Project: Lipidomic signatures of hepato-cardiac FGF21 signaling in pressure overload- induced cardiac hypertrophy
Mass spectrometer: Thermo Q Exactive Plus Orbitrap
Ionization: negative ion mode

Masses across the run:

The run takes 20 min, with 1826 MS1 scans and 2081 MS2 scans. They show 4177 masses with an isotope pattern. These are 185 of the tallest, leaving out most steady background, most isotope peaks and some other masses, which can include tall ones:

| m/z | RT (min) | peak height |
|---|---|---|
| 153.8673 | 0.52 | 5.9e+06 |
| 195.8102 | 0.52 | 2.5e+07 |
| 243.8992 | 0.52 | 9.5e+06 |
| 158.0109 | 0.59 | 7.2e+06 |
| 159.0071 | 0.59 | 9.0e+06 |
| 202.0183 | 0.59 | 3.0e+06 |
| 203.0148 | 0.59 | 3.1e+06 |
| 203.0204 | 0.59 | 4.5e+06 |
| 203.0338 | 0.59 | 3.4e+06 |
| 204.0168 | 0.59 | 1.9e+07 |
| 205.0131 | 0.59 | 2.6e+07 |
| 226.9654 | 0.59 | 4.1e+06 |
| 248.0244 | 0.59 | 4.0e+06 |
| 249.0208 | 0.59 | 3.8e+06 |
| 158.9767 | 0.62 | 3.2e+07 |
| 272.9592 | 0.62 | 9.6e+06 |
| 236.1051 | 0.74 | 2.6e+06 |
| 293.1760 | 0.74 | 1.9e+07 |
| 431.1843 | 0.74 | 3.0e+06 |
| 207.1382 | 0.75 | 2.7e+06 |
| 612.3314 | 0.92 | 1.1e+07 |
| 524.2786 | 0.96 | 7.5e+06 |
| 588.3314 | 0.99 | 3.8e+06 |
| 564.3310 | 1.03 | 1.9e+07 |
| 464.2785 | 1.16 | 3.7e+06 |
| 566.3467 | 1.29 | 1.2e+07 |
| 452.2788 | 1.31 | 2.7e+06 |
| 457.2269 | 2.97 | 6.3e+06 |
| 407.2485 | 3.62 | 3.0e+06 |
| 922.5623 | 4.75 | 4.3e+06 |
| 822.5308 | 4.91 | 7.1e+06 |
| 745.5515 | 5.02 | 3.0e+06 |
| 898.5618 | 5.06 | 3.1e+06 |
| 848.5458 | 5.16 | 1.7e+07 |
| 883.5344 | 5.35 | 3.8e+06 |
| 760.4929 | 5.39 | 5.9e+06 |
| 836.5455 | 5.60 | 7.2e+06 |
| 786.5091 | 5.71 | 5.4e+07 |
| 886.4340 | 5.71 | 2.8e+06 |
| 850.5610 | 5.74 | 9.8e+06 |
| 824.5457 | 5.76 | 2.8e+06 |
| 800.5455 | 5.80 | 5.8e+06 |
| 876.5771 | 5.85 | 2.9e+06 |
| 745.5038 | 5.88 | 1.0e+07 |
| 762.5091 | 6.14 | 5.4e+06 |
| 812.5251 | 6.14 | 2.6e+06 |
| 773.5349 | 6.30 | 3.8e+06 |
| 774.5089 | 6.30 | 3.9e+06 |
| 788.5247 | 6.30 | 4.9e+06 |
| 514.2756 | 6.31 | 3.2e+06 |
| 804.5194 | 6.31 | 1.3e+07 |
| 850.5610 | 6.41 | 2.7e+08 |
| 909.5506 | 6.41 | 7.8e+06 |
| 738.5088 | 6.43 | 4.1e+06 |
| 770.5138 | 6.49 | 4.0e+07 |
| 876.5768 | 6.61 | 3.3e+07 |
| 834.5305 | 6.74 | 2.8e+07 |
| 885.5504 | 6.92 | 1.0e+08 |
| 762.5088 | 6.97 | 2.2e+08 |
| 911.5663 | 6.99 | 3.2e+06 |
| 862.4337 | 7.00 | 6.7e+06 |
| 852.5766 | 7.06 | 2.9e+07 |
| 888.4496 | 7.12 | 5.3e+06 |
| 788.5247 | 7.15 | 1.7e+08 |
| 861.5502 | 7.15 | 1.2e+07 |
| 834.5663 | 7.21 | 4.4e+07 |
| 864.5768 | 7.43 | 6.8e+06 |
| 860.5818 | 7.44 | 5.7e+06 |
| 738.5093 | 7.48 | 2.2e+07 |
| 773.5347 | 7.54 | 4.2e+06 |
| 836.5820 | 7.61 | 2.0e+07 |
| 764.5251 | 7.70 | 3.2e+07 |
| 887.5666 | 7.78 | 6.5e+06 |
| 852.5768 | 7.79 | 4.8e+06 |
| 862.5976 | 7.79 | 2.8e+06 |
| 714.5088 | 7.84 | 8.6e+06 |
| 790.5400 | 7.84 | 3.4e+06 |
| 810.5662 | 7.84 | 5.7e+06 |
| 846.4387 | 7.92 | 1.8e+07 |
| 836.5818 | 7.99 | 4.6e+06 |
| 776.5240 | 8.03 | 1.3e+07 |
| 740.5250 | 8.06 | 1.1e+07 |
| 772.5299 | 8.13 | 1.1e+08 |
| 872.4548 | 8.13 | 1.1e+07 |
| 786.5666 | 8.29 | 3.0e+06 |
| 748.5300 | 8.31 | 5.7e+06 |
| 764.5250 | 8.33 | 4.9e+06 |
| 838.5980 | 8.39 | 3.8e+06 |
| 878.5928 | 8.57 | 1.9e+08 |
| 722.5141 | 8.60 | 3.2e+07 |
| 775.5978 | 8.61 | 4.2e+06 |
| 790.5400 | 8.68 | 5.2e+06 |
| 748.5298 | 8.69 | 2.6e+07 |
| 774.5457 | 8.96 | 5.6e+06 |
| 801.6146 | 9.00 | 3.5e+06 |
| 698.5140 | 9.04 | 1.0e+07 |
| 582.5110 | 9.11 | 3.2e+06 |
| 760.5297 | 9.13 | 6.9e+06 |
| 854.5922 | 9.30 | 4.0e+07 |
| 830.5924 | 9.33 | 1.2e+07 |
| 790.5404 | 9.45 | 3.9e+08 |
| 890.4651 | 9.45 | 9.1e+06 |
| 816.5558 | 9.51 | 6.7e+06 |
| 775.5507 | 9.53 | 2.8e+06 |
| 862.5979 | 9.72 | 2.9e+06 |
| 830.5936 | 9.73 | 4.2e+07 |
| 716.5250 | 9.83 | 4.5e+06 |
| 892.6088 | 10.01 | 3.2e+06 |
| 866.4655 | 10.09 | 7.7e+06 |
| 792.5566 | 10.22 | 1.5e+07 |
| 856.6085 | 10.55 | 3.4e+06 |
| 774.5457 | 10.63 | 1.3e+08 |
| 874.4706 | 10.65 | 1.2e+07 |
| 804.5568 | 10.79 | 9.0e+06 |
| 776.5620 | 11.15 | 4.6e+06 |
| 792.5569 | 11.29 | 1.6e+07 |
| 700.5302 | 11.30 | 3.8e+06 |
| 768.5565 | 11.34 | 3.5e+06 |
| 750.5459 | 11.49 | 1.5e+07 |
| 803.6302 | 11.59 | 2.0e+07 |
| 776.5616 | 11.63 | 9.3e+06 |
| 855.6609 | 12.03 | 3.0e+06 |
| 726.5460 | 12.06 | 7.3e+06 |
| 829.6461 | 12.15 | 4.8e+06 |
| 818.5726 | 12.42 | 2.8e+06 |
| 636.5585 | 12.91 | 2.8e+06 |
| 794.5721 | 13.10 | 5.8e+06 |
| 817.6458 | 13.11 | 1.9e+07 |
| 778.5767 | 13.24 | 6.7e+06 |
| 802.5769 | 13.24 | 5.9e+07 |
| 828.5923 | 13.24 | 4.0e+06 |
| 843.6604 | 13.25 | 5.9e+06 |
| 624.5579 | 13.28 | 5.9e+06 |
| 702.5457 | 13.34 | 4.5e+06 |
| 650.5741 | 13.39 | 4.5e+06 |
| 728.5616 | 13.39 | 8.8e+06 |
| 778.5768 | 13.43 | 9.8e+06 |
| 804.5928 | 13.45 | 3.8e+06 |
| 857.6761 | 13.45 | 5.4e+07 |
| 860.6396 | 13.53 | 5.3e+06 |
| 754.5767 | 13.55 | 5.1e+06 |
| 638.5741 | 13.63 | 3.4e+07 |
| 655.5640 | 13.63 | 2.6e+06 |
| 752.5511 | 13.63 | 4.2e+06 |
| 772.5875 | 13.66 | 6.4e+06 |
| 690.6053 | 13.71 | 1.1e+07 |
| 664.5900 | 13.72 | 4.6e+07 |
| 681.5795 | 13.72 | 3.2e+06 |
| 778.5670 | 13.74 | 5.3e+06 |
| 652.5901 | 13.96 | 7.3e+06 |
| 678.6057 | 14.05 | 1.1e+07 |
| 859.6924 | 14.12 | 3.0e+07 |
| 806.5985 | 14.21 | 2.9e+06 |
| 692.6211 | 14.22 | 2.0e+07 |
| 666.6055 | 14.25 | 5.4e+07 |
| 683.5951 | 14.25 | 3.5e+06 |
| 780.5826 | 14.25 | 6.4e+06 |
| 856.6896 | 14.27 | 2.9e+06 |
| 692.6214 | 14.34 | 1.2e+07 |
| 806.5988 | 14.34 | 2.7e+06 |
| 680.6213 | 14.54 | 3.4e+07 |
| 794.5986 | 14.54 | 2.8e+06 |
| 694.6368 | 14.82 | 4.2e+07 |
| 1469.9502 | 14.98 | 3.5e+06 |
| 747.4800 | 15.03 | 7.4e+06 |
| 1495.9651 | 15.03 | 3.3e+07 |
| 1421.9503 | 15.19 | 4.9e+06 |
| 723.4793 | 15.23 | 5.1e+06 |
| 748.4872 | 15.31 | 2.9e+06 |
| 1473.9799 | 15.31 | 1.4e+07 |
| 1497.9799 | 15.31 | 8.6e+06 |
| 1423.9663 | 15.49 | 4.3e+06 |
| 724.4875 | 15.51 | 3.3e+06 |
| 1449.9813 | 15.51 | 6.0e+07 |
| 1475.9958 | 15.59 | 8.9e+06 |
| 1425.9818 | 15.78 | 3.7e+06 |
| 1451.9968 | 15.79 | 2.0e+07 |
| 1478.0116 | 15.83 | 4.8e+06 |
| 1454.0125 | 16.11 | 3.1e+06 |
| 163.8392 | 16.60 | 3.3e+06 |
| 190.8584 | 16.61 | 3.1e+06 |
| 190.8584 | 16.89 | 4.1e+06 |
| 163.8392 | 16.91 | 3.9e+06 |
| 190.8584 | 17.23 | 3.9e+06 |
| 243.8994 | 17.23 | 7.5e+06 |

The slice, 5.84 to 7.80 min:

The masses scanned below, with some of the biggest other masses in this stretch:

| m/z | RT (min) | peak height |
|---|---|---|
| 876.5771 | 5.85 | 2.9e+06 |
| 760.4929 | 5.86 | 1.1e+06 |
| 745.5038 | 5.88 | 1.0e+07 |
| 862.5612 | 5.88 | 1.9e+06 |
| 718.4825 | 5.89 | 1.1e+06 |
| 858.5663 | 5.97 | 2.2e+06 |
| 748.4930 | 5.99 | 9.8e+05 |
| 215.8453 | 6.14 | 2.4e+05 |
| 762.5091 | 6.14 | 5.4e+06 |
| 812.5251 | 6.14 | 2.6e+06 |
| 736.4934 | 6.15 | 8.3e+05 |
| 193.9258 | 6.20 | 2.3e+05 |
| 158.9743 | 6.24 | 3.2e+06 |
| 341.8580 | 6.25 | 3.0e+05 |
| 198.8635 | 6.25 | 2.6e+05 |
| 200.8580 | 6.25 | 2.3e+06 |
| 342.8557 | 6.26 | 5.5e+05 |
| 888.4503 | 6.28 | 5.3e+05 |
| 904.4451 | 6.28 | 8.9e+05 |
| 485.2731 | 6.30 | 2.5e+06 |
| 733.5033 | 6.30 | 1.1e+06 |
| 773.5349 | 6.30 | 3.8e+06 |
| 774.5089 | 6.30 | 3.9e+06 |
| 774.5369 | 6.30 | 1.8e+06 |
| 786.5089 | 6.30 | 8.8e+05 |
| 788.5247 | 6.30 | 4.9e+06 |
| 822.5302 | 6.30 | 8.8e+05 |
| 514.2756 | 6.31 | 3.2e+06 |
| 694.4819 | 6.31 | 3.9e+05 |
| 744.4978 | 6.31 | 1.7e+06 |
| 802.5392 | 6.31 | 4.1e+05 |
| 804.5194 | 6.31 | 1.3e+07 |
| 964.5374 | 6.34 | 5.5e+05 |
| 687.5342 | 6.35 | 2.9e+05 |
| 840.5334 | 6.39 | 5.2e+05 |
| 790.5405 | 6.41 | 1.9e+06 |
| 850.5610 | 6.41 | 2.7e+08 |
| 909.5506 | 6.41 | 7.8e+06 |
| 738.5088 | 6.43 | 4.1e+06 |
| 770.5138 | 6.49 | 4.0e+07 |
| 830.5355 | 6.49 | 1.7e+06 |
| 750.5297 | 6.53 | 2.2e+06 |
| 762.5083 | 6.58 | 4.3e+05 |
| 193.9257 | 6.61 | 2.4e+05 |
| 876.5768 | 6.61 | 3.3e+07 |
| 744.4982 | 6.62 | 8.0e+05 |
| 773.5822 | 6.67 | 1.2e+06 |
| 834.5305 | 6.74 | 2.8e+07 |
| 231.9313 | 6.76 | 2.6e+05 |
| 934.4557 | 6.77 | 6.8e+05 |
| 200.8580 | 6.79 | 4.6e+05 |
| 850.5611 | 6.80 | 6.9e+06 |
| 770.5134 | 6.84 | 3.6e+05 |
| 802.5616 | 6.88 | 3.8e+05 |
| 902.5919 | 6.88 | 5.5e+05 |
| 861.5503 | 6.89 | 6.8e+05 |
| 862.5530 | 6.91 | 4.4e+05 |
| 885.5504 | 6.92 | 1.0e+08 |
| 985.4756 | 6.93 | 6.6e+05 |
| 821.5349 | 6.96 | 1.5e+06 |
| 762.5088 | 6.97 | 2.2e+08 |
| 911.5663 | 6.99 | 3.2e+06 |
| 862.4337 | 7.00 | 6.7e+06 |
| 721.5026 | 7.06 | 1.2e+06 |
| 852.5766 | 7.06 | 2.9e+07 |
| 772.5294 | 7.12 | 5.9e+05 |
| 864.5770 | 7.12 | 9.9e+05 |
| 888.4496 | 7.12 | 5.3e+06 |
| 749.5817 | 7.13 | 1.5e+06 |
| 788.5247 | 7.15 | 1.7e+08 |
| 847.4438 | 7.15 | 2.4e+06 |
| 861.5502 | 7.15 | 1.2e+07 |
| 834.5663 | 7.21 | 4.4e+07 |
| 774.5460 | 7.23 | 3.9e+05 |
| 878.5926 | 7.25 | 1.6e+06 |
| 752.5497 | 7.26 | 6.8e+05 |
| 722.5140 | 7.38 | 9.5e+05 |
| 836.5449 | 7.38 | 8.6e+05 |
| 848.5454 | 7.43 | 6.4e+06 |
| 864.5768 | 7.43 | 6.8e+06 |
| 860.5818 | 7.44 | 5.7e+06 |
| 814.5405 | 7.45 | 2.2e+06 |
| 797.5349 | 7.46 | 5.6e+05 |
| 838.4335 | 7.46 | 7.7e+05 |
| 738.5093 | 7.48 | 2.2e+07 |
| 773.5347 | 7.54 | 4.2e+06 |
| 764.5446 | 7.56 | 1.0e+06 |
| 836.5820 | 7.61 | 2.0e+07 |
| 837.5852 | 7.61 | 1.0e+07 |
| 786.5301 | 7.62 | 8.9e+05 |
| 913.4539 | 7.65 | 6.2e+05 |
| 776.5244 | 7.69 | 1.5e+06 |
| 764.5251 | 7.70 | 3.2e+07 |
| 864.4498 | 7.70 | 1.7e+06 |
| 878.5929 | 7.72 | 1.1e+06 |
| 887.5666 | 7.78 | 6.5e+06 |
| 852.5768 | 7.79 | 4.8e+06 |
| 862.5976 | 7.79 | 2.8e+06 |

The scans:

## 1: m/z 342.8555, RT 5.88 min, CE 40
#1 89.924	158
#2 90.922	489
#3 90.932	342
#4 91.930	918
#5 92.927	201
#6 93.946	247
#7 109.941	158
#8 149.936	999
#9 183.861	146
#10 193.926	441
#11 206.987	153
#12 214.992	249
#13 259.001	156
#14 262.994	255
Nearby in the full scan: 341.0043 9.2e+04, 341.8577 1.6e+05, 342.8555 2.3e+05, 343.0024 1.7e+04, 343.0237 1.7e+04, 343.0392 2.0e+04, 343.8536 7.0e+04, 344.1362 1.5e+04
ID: Reads as inorganic or metal-containing ion. Confidence 0.80.

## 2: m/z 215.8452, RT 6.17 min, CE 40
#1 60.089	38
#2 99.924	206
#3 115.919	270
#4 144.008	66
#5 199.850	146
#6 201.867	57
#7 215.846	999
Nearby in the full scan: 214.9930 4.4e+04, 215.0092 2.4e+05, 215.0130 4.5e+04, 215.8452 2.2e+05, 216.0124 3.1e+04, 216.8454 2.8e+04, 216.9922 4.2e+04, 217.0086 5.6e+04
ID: Reads as inorganic or metal-containing ion. Confidence 0.80.

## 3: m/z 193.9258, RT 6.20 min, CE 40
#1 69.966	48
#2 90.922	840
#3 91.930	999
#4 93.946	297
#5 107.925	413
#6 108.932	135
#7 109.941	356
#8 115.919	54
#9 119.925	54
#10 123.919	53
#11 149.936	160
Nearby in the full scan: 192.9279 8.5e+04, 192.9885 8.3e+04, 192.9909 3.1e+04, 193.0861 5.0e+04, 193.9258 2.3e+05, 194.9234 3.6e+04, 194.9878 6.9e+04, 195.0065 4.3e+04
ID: Reads as inorganic or metal-containing ion. Confidence 0.80.

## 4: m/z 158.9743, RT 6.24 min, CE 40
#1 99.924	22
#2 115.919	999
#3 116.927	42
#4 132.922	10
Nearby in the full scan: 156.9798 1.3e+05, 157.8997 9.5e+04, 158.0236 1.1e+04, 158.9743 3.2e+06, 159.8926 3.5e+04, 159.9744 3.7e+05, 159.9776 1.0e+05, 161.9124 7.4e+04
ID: Reads as inorganic or metal-containing ion. Confidence 0.80.

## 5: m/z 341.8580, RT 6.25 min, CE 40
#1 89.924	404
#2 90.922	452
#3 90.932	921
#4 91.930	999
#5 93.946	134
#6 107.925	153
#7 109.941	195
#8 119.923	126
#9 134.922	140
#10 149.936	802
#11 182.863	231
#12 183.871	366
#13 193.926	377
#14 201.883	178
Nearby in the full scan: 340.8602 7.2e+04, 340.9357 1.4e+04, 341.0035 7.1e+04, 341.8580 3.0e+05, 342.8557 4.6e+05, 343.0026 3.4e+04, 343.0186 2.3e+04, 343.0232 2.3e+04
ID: Reads as inorganic or metal-containing ion. Confidence 0.80.

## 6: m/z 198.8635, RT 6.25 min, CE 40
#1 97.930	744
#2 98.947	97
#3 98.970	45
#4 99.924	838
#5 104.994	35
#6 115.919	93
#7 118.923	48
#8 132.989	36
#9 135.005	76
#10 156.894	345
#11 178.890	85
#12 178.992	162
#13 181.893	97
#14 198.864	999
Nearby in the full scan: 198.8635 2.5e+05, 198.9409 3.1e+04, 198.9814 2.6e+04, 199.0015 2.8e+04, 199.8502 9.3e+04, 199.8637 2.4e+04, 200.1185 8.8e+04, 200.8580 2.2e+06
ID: Reads as inorganic or metal-containing ion. Confidence 0.80.

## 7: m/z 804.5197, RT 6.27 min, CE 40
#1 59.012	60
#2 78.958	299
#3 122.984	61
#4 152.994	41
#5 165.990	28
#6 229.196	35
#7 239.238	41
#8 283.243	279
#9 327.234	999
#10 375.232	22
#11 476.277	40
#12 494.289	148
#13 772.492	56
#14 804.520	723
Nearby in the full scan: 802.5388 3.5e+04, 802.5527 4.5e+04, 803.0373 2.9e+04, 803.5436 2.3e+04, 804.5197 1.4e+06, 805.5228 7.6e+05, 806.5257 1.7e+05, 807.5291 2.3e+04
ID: Tentatively CCC=CCC=CCC=CCC=CCC=CCC=CCCC(=O)OC(COC(=O)CCCCCCCCCCCCCCC)COP(=O)(O)OCC(N)C(C)=O or a related isomer (C45H76NO9P, [M-H]-). Confidence 0.51.
Peak assignments:
804.520 precursor
772.492 C44H71NO8P- loss of CH4O
494.289 C23H45NO8P-
327.234 C22H31O2-
283.243 C21H31-
239.238 C16H31O-
Structure candidates for C45H76NO9P [M-H]-, most likely first:
0.14 CCC=CCC=CCC=CCC=CCC=CCC=CCCC(=O)OC(COC(=O)CCCCCCCCCCCCCCC)COP(=O)(O)OCC(N)C(C)=O
0.10 CCC=CCC=CCC=CCC=CCC=CCC=CCCC(=O)OCC(COP(=O)(O)OCCNC(=O)CCCCCCCCCCCCCCC)OC(C)=O
0.76 something else

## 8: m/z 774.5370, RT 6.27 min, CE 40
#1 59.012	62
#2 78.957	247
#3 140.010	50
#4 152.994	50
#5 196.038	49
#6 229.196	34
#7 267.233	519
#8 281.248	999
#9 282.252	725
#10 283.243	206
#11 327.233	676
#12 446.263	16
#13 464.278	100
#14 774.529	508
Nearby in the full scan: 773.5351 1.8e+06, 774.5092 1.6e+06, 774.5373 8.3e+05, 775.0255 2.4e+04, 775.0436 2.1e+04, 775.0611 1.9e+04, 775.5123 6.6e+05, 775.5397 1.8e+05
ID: Ion formula probably C42H78O10P-. The spectrum may be mixed.

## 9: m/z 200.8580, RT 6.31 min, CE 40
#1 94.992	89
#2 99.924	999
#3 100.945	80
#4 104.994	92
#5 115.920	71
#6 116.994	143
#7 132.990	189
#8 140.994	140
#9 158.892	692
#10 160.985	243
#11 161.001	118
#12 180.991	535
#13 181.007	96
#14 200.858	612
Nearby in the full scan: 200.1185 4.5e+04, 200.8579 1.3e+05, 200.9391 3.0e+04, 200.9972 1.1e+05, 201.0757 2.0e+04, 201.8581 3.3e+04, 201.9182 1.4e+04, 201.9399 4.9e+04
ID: Reads as inorganic or metal-containing ion. This scan alone may not settle the call. Confidence 0.78. The spectrum may be mixed.

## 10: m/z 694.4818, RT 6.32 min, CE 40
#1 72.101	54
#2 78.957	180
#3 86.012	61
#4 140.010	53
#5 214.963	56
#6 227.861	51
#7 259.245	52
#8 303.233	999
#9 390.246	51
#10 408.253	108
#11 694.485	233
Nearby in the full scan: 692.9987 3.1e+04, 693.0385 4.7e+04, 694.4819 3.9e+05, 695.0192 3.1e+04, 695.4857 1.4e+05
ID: Likely formula C39H70NO7P ([M-H]-, ion C39H69NO7P-). Confidence 0.93. Likely class: Glycerophospholipids. This scan alone may not settle the call.
Peak assignments:
694.485 precursor
303.233 C20H31O2-

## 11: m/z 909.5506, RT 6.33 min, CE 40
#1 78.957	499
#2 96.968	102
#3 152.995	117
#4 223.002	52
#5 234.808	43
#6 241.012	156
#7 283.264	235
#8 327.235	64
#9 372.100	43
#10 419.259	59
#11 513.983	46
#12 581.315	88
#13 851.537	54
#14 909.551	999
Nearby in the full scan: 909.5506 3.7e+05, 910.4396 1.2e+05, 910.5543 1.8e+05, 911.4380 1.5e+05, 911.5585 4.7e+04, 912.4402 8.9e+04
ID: The ion is C49H82O13P-. This scan alone may not settle the call.

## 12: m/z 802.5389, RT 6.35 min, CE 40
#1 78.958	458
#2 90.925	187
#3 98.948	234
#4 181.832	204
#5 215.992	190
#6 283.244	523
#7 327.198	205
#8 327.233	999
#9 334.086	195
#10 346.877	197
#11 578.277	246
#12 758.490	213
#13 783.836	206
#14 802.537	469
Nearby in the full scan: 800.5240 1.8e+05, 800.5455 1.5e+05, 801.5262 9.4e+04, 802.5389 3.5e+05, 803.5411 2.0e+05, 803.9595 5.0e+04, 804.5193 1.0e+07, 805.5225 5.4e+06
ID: The ion is C46H77NO8P-. This scan alone may not settle the call.

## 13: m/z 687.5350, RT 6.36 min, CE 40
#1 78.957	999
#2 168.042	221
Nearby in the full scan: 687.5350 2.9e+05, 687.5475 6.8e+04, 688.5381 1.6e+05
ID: Ion formula probably C39H76O7P-. Much of the strong signal is not assigned to this ion.

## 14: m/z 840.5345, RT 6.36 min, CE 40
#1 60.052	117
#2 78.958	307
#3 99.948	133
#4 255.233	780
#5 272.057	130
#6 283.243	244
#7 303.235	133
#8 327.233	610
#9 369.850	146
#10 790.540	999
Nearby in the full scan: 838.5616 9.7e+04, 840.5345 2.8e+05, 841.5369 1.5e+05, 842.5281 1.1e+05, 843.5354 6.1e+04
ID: Ion formula probably C46H80ClNO8P-. Confidence 0.65.
Peak assignments:
327.233 C22H31O2-
283.243 C21H31-
272.057 C14H10NO5-
255.233 C16H31O2-

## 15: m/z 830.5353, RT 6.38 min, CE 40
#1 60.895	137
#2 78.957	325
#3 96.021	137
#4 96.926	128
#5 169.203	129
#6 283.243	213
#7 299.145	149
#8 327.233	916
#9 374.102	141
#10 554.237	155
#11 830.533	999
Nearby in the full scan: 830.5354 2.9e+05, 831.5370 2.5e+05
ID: Ion formula probably C47H77NO9P-. This scan alone may not settle the call. Confidence 0.70.
Peak assignments:
830.533 precursor
374.102 C22H16NO5-
327.233 C22H31O2-
299.145 C22H19O-
283.243 C21H31-
96.021 C5H4O2-•
Structure candidates for C47H78NO9P [M-H]-, most likely first:
0.26 CCC=CCC=CCC=CCC=CCC=CCC=CCCC(=O)OC(COC(=O)CCC=CCCCCCCCCCCCCC)COP(=O)(O)OCC(N)C(C)=O
0.74 something else

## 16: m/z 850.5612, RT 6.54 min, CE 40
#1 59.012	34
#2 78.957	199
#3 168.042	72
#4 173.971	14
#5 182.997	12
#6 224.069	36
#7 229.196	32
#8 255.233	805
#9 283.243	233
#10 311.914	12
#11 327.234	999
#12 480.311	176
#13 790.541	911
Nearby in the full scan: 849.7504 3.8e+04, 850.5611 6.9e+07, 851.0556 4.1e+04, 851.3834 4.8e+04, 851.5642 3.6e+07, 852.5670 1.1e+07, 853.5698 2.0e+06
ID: Fragments are those of a phosphatidylcholine. Mass fits PC 16:0_22:6, C46H80NO8P, as [M+HCOO]-.
Peak assignments:
480.311 C30H42NO4-
327.234 C22H31O2-
283.243 C21H31-
255.233 C16H31O2-
168.042 C4H11NO4P-

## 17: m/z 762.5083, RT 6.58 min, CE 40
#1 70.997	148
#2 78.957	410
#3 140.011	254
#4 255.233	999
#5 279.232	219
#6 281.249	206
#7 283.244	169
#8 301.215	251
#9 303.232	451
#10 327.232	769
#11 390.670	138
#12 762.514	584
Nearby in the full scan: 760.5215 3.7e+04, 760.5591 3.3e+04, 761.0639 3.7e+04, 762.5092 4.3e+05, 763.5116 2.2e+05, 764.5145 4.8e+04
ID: [M-H]- of PE 16:0_22:6, C43H74NO8P (rule-based lipid annotation).
Peak assignments:
762.514 precursor
327.232 C22H31O2-
303.232 C20H31O2-
281.249 C18H33O2-
279.232 C18H31O2-
255.233 C16H31O2-
140.011 C6H4O4-•

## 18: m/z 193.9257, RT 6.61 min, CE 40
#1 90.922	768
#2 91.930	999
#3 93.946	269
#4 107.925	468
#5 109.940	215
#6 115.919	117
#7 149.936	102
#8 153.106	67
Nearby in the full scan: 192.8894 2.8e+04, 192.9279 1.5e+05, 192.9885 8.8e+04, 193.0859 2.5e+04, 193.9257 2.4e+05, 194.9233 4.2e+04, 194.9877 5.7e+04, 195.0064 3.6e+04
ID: Reads as inorganic or metal-containing ion. Confidence 0.80.

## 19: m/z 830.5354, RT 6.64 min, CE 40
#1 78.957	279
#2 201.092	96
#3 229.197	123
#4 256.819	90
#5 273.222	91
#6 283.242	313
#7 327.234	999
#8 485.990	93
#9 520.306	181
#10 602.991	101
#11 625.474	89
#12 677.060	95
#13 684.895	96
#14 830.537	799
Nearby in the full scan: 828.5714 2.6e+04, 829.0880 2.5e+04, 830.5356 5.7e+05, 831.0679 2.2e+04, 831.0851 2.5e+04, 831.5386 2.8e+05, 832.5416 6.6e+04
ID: Likely formula C47H78NO9P ([M-H]-, ion C47H77NO9P-). Confidence 0.77.
Peak assignments:
830.537 precursor
625.474 C40H66O3P-
520.306 C32H42NO5-
327.234 C22H31O2-
283.242 C21H31-
273.222 C19H29O-
229.197 C17H25-
201.092 C13H13O2-
Structure candidates for C47H78NO9P [M-H]-, most likely first:
0.11 CCC=CCC=CCC=CCC=CCC=CCC=CCCC(=O)OC(COC(=O)CCC=CCCCCCCCCCCCCC)COP(=O)(O)OCC(N)C(C)=O
0.10 CCC=CCC=CCC=CCC=CCC=CCC=CCCC(=O)OCC(COP(=O)(O)OCCNC(=O)CCCCCCCC=CCCCCCCCC)OC(C)=O
0.10 CCC=CCC=CCC=CCC=CCC=CCC=CCCC(=O)OC(COC(C)=O)COP(=O)(O)OCCNC(=O)CCCCCCCC=CCCCCCCCC
0.04 CCC=CCC=CCC=CCC=CCC=CCC=CCCC(=O)OCC(COP(=O)(O)OCCNC(=O)CCCCC)OC(=O)CCCCCCCC=CCCCC
0.04 CCC=CCC=CCC=CCC=CCC=CCC=CCCC(=O)OC(COC(=O)CCCCCCCC=CCCCC)COP(=O)(O)OCCNC(=O)CCCCC
0.61 something else

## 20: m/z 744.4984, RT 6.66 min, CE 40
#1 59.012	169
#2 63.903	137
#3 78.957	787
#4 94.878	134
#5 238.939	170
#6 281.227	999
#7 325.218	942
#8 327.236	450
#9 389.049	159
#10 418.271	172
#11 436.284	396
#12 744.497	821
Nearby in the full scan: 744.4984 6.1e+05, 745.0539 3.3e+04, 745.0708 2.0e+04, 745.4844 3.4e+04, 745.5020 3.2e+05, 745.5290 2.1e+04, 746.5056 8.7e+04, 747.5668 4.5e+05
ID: Lipid PE O-38:8 (C43H72NO7P, [M-H]-); chains and positions are not fixed. Confidence 0.92.
Peak assignments:
744.497 precursor
436.284 C28H38NO3-
281.227 C21H29-

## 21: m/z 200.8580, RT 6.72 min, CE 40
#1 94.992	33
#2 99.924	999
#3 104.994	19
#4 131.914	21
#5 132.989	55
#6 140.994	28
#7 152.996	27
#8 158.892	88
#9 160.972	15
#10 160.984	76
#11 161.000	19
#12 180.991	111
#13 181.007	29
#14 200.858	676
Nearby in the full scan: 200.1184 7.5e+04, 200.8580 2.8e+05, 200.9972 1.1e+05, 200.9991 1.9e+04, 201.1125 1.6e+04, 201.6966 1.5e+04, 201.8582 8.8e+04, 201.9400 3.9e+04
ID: Reads as inorganic or metal-containing ion. Confidence 0.80.

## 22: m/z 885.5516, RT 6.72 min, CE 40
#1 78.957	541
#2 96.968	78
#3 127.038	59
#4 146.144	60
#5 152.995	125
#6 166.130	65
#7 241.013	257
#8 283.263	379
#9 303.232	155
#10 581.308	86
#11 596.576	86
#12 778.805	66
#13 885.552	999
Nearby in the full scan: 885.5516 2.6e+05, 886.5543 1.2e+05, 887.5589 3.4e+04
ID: phosphatidylinositol; PI 18:0_20:4; C47H83O13P; [M-H]-.
Peak assignments:
885.552 precursor
581.308 C27H50O11P-
303.232 C20H31O2-
283.263 C18H35O2-
152.995 C3H6O5P-

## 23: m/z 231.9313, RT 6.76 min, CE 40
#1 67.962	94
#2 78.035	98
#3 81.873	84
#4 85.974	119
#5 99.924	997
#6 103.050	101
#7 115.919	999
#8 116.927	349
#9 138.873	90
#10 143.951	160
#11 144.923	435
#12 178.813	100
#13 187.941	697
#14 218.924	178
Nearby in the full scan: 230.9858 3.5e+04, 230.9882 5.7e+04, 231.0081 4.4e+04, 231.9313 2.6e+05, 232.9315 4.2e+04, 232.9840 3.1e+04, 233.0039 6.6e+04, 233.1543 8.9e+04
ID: Reads as inorganic or metal-containing ion. Confidence 0.80.

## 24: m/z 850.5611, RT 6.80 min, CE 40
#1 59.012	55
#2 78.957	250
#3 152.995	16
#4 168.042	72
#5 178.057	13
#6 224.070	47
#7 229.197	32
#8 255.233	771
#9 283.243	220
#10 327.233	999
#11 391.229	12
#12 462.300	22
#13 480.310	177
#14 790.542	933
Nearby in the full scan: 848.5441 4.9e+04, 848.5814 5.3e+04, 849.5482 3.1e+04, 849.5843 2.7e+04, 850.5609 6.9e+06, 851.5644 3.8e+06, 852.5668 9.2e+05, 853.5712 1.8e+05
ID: Level 3: PC 16:0_22:6 | C46H80NO8P | [M+HCOO]-.
Peak assignments:
480.310 C23H47NO7P-
327.233 C22H31O2-
283.243 C21H31-
255.233 C16H31O2-
224.070 C7H15NO5P-
168.042 C4H11NO4P-

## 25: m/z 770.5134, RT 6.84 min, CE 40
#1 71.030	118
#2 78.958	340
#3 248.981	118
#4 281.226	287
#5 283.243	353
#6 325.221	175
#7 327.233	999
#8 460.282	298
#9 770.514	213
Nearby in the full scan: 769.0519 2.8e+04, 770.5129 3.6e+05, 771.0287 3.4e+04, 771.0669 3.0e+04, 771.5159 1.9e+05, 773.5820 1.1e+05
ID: Likely formula C45H74NO7P ([M-H]-, ion C45H73NO7P-). Confidence 0.95.
Peak assignments:
770.514 precursor
460.282 C23H43NO6P-
327.233 C22H31O2-
283.243 C21H31-
281.226 C21H29-

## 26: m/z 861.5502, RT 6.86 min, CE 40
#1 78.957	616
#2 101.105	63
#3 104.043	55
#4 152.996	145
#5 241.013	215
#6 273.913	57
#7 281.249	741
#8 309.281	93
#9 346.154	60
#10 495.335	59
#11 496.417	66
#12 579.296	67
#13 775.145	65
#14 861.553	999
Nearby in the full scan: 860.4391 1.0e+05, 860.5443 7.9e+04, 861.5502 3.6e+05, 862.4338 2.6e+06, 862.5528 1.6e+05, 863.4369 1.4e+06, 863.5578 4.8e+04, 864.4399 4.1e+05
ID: phosphatidylinositol; PI 18:1_18:1; C45H83O13P; [M-H]-.
Peak assignments:
861.553 precursor
281.249 C18H33O2-
241.013 C6H10O8P-
152.996 C3H6O5P-

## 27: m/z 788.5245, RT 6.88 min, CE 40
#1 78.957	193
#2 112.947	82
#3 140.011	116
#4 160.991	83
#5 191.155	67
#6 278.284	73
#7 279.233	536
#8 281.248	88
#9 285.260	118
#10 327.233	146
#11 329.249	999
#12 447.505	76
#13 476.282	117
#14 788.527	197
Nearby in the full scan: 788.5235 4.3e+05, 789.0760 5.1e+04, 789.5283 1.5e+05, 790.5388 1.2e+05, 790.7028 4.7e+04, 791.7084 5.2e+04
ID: Fragments are those of a phosphatidylethanolamine. Mass fits PE 18:2_22:5, C45H76NO8P, as [M-H]-.
Peak assignments:
788.527 precursor
329.249 C22H33O2-
327.233 C22H31O2-
281.248 C18H33O2-
279.233 C18H31O2-
278.284 C19H36N-
140.011 C6H4O4-•

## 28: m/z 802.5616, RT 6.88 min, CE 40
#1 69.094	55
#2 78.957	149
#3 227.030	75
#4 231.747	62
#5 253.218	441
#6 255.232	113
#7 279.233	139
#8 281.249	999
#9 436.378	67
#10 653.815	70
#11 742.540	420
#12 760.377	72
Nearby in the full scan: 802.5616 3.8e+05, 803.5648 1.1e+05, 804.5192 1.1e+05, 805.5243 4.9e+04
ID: phosphatidylcholine; PC 16:1_18:1; C42H80NO8P; [M+HCOO]-. Chain lengths come from the fragments; sn-positions and double-bond positions are open.
Peak assignments:
742.540 C41H77NO8P- loss of C2H4O2
281.249 C18H33O2-
279.233 C18H31O2-
255.232 C16H31O2-
253.218 C16H29O2-

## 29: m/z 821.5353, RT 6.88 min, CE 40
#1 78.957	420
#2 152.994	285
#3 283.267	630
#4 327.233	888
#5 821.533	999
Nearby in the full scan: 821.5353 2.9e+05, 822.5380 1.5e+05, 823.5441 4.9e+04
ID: Ion formula probably C46H78O10P-.

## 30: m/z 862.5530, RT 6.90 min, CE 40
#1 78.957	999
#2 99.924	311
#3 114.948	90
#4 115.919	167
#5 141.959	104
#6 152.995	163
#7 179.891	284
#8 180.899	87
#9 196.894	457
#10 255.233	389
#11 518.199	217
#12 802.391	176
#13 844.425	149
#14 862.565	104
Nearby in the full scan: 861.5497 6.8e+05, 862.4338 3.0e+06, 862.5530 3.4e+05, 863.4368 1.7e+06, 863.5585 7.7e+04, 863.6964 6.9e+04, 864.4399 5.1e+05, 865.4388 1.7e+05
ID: Ion formula probably C45H82O13P-. What was isolated is the M+1 isotope of that ion. The spectrum may be mixed.

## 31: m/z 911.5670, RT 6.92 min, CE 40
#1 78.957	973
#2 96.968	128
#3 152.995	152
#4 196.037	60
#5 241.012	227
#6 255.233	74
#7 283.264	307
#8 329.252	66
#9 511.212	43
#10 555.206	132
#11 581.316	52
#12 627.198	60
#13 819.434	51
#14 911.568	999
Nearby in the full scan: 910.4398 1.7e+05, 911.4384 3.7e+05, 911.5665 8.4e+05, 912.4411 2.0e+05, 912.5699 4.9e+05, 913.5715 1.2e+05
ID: The ion is C49H84O13P-.

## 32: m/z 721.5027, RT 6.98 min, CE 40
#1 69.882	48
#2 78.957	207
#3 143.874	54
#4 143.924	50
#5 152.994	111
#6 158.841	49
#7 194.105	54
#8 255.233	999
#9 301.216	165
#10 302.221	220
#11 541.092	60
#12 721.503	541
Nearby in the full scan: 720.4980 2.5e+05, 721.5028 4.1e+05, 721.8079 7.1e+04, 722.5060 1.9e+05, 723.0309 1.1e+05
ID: Lipid PE O-36:6 (C41H72NO7P, [M-H]-); chains and positions are not fixed. What was isolated is the M+1 isotope of that ion. Confidence 0.93.

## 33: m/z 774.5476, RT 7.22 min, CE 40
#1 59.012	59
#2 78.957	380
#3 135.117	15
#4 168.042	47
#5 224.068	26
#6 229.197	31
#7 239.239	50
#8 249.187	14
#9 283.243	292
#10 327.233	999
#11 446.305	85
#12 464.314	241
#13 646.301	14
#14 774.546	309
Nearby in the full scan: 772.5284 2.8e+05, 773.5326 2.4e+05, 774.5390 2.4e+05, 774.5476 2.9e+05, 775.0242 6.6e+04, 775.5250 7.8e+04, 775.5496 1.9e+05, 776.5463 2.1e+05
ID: A weak lead: PE O-40:7, C45H78NO7P, [M-H]-. Confidence 0.57. The spectrum may be mixed.
Peak assignments:
774.546 precursor
464.314 C23H47NO6P-
446.305 C23H45NO5P-
327.233 C22H31O2-
283.243 C21H31-
168.042 C4H11NO4P-

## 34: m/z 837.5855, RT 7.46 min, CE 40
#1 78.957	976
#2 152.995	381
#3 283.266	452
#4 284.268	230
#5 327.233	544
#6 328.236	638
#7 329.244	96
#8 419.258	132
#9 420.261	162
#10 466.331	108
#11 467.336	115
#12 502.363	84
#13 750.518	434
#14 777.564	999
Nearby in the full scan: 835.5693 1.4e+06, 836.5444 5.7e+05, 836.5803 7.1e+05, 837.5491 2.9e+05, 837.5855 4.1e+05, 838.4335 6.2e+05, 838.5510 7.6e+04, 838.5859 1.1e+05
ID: The ion is C47H83NO9P-. What was isolated is the M+1 isotope of that ion.

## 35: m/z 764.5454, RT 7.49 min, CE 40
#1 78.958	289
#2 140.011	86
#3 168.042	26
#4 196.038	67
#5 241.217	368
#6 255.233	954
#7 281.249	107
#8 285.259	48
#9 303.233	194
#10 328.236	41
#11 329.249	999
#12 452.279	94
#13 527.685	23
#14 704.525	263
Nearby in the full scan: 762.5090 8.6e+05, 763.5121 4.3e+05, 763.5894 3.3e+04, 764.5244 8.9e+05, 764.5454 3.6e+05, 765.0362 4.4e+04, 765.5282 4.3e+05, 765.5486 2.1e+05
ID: A weak lead: PC 30:0, C38H76NO8P, [M+CH3COO]-. The call may need more than this one scan. Confidence 0.57. The spectrum may be mixed.
Peak assignments:
452.279 C21H43NO7P-
329.249 C22H33O2-
303.233 C20H31O2-
285.259 C21H33-
281.249 C18H33O2-
255.233 C16H31O2-
241.217 C15H29O2-
196.038 C5H11NO5P-

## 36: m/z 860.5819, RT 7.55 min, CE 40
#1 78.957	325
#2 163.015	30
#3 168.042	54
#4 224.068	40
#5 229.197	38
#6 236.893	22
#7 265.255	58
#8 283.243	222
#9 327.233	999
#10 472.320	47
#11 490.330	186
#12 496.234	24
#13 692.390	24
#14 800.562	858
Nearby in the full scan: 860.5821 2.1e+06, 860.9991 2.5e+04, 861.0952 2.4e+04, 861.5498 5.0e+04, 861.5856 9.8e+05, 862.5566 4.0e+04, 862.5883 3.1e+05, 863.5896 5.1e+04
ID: Lipid PC O-40:8 (C48H82NO7P, [M+HCOO]-); chains and positions are not fixed. Confidence 0.97.
Peak assignments:
490.330 C25H49NO6P-
472.320 C25H47NO5P-
327.233 C22H31O2-
283.243 C21H31-
224.068 C7H15NO5P-
168.042 C4H11NO4P-

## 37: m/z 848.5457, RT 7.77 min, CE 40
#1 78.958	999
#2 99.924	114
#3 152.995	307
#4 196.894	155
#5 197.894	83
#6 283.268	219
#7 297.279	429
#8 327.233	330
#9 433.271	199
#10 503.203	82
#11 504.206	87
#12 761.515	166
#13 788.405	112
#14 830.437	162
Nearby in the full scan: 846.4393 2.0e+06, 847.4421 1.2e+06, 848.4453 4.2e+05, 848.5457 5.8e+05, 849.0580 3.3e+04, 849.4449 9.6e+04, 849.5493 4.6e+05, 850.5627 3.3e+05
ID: [M-H]- of PS 19:0_22:6, C47H80NO10P (rule-based lipid annotation).
Peak assignments:
327.233 C22H31O2-
297.279 C19H37O2-
152.995 C3H6O5P-

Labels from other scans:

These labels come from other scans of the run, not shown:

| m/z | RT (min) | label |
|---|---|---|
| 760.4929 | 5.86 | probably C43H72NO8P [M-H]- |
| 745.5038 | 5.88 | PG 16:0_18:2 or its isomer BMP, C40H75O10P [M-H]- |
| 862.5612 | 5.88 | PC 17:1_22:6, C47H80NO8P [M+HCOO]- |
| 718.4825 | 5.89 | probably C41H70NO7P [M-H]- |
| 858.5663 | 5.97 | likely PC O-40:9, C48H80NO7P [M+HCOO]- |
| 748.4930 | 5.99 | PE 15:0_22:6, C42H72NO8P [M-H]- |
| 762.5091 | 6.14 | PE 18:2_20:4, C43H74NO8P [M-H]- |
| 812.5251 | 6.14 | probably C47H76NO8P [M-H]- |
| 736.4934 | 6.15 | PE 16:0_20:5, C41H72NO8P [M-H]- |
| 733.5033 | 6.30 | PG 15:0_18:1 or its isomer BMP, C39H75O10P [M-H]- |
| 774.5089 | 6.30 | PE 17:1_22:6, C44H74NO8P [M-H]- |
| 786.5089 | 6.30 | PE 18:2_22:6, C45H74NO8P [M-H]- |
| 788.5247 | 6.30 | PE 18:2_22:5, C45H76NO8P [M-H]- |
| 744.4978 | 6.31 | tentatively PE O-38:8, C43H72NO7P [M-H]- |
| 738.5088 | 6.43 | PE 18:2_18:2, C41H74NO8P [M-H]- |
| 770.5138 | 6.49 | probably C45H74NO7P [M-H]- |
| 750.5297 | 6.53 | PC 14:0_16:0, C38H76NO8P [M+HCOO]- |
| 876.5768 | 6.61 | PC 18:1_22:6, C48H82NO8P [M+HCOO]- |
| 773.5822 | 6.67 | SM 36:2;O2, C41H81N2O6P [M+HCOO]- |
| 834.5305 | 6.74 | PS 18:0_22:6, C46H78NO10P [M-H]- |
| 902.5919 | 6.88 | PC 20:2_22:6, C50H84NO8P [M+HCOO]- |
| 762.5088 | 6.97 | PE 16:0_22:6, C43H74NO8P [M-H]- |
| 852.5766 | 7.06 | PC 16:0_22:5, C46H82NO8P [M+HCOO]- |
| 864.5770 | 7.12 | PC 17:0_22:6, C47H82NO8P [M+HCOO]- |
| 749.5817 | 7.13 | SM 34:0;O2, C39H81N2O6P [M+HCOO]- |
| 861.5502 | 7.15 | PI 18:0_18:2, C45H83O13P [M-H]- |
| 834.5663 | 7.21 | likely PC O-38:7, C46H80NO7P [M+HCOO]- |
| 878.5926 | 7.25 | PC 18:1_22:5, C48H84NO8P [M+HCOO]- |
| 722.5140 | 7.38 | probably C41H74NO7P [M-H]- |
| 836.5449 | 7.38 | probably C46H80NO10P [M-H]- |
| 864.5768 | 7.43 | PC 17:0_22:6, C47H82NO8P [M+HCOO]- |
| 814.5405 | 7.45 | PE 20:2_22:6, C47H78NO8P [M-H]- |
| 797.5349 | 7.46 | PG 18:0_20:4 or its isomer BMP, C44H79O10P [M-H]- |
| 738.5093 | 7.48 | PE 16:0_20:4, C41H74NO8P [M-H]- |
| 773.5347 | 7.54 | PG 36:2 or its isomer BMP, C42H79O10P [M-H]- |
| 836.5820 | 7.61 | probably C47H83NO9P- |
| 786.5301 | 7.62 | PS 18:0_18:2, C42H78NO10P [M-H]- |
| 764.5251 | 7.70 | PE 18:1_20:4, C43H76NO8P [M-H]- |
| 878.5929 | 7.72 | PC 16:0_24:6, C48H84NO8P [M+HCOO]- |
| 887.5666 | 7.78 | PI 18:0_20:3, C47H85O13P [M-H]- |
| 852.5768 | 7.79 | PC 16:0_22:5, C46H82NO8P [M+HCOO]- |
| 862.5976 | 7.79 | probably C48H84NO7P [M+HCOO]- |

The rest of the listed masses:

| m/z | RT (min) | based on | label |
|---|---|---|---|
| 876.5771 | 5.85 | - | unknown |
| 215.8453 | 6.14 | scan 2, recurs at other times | probably an inorganic or metal-containing ion (perhaps background, or a peak's tail) |
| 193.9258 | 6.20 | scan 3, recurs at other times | probably an inorganic or metal-containing ion (perhaps background, or a peak's tail) |
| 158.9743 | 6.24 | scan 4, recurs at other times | probably an inorganic or metal-containing ion (perhaps background, or a peak's tail) |
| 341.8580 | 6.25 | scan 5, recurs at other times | probably an inorganic or metal-containing ion (perhaps background, or a peak's tail) |
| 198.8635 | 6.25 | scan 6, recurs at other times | probably an inorganic or metal-containing ion (perhaps background, or a peak's tail) |
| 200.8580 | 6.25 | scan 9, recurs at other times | probably an inorganic or metal-containing ion (perhaps background, or a peak's tail) |
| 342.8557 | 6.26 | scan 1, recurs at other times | probably an inorganic or metal-containing ion (perhaps background, or a peak's tail) |
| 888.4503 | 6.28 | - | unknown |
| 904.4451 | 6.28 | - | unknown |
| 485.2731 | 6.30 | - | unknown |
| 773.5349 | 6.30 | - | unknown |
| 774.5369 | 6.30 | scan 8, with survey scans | probably an isotope peak of 773.5349 |
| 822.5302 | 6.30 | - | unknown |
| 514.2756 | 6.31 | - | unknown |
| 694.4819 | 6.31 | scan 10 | probably C39H70NO7P [M-H]- |
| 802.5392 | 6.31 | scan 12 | probably C46H77NO8P- |
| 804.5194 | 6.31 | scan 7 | tentatively CCC=CCC=CCC=CCC=CCC=CCC=CCCC(=O)OC(COC(=O)CCCCCCCCCCCCCCC)COP(=O)(O)OCC(N)C(C)=O or an isomer, C45H76NO9P [M-H]- |
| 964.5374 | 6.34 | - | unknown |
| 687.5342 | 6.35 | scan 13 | tentatively C39H76O7P- (the spectrum may be mixed) |
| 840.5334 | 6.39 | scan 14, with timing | probably [M+Cl]- of the molecule that gives 850.5610 (PC 16:0_22:6) |
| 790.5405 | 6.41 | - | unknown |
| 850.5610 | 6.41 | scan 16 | PC 16:0_22:6, C46H80NO8P [M+HCOO]- |
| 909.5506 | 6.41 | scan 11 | probably C49H82O13P- |
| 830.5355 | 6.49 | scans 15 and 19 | probably C47H78NO9P [M-H]- |
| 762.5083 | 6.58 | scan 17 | PE 16:0_22:6, C43H74NO8P [M-H]- |
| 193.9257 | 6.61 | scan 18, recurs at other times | probably an inorganic or metal-containing ion (perhaps background, or a peak's tail) |
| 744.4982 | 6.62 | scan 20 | PE O-38:8, C43H72NO7P [M-H]- |
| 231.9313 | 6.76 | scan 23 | probably an inorganic or metal-containing ion |
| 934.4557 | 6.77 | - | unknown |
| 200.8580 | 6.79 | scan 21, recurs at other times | probably an inorganic or metal-containing ion (perhaps background, or a peak's tail) |
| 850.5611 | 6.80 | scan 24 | PC 16:0_22:6, C46H80NO8P [M+HCOO]- |
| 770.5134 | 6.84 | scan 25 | probably C45H74NO7P [M-H]- |
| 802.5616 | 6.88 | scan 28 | PC 16:1_18:1, C42H80NO8P [M+HCOO]- |
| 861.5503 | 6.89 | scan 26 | PI 18:1_18:1, C45H83O13P [M-H]- |
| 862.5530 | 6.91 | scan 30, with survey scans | probably an isotope peak of 861.5503 |
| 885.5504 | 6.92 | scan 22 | PI 18:0_20:4, C47H83O13P [M-H]- |
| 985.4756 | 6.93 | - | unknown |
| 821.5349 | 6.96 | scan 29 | tentatively C46H78O10P- |
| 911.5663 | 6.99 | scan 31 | probably C49H84O13P- |
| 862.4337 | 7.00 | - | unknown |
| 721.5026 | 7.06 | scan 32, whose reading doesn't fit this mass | unknown |
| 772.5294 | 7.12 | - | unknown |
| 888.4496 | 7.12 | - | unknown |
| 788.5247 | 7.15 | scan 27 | PE 18:2_22:5, C45H76NO8P [M-H]- |
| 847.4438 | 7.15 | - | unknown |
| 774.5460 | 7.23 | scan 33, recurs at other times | tentatively PE O-40:7, C45H78NO7P [M-H]- (the spectrum may be mixed) (perhaps background, or a peak's tail) |
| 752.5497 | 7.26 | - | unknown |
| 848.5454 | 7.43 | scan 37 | PS 19:0_22:6, C47H80NO10P [M-H]- |
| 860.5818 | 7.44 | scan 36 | PC O-40:8, C48H82NO7P [M+HCOO]- |
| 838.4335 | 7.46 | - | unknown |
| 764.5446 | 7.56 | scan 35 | tentatively PC 30:0, C38H76NO8P [M+CH3COO]- (the spectrum may be mixed) |
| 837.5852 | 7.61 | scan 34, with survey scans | probably an isotope peak of 836.5820 |
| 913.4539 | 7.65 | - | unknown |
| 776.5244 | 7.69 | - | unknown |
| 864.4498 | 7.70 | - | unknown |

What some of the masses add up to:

- At 6.41 min, 2 masses probably come from one molecule, PC 16:0_22:6 (C46H80NO8P): 850.5610 [M+HCOO]- and 840.5334 [M+Cl]-.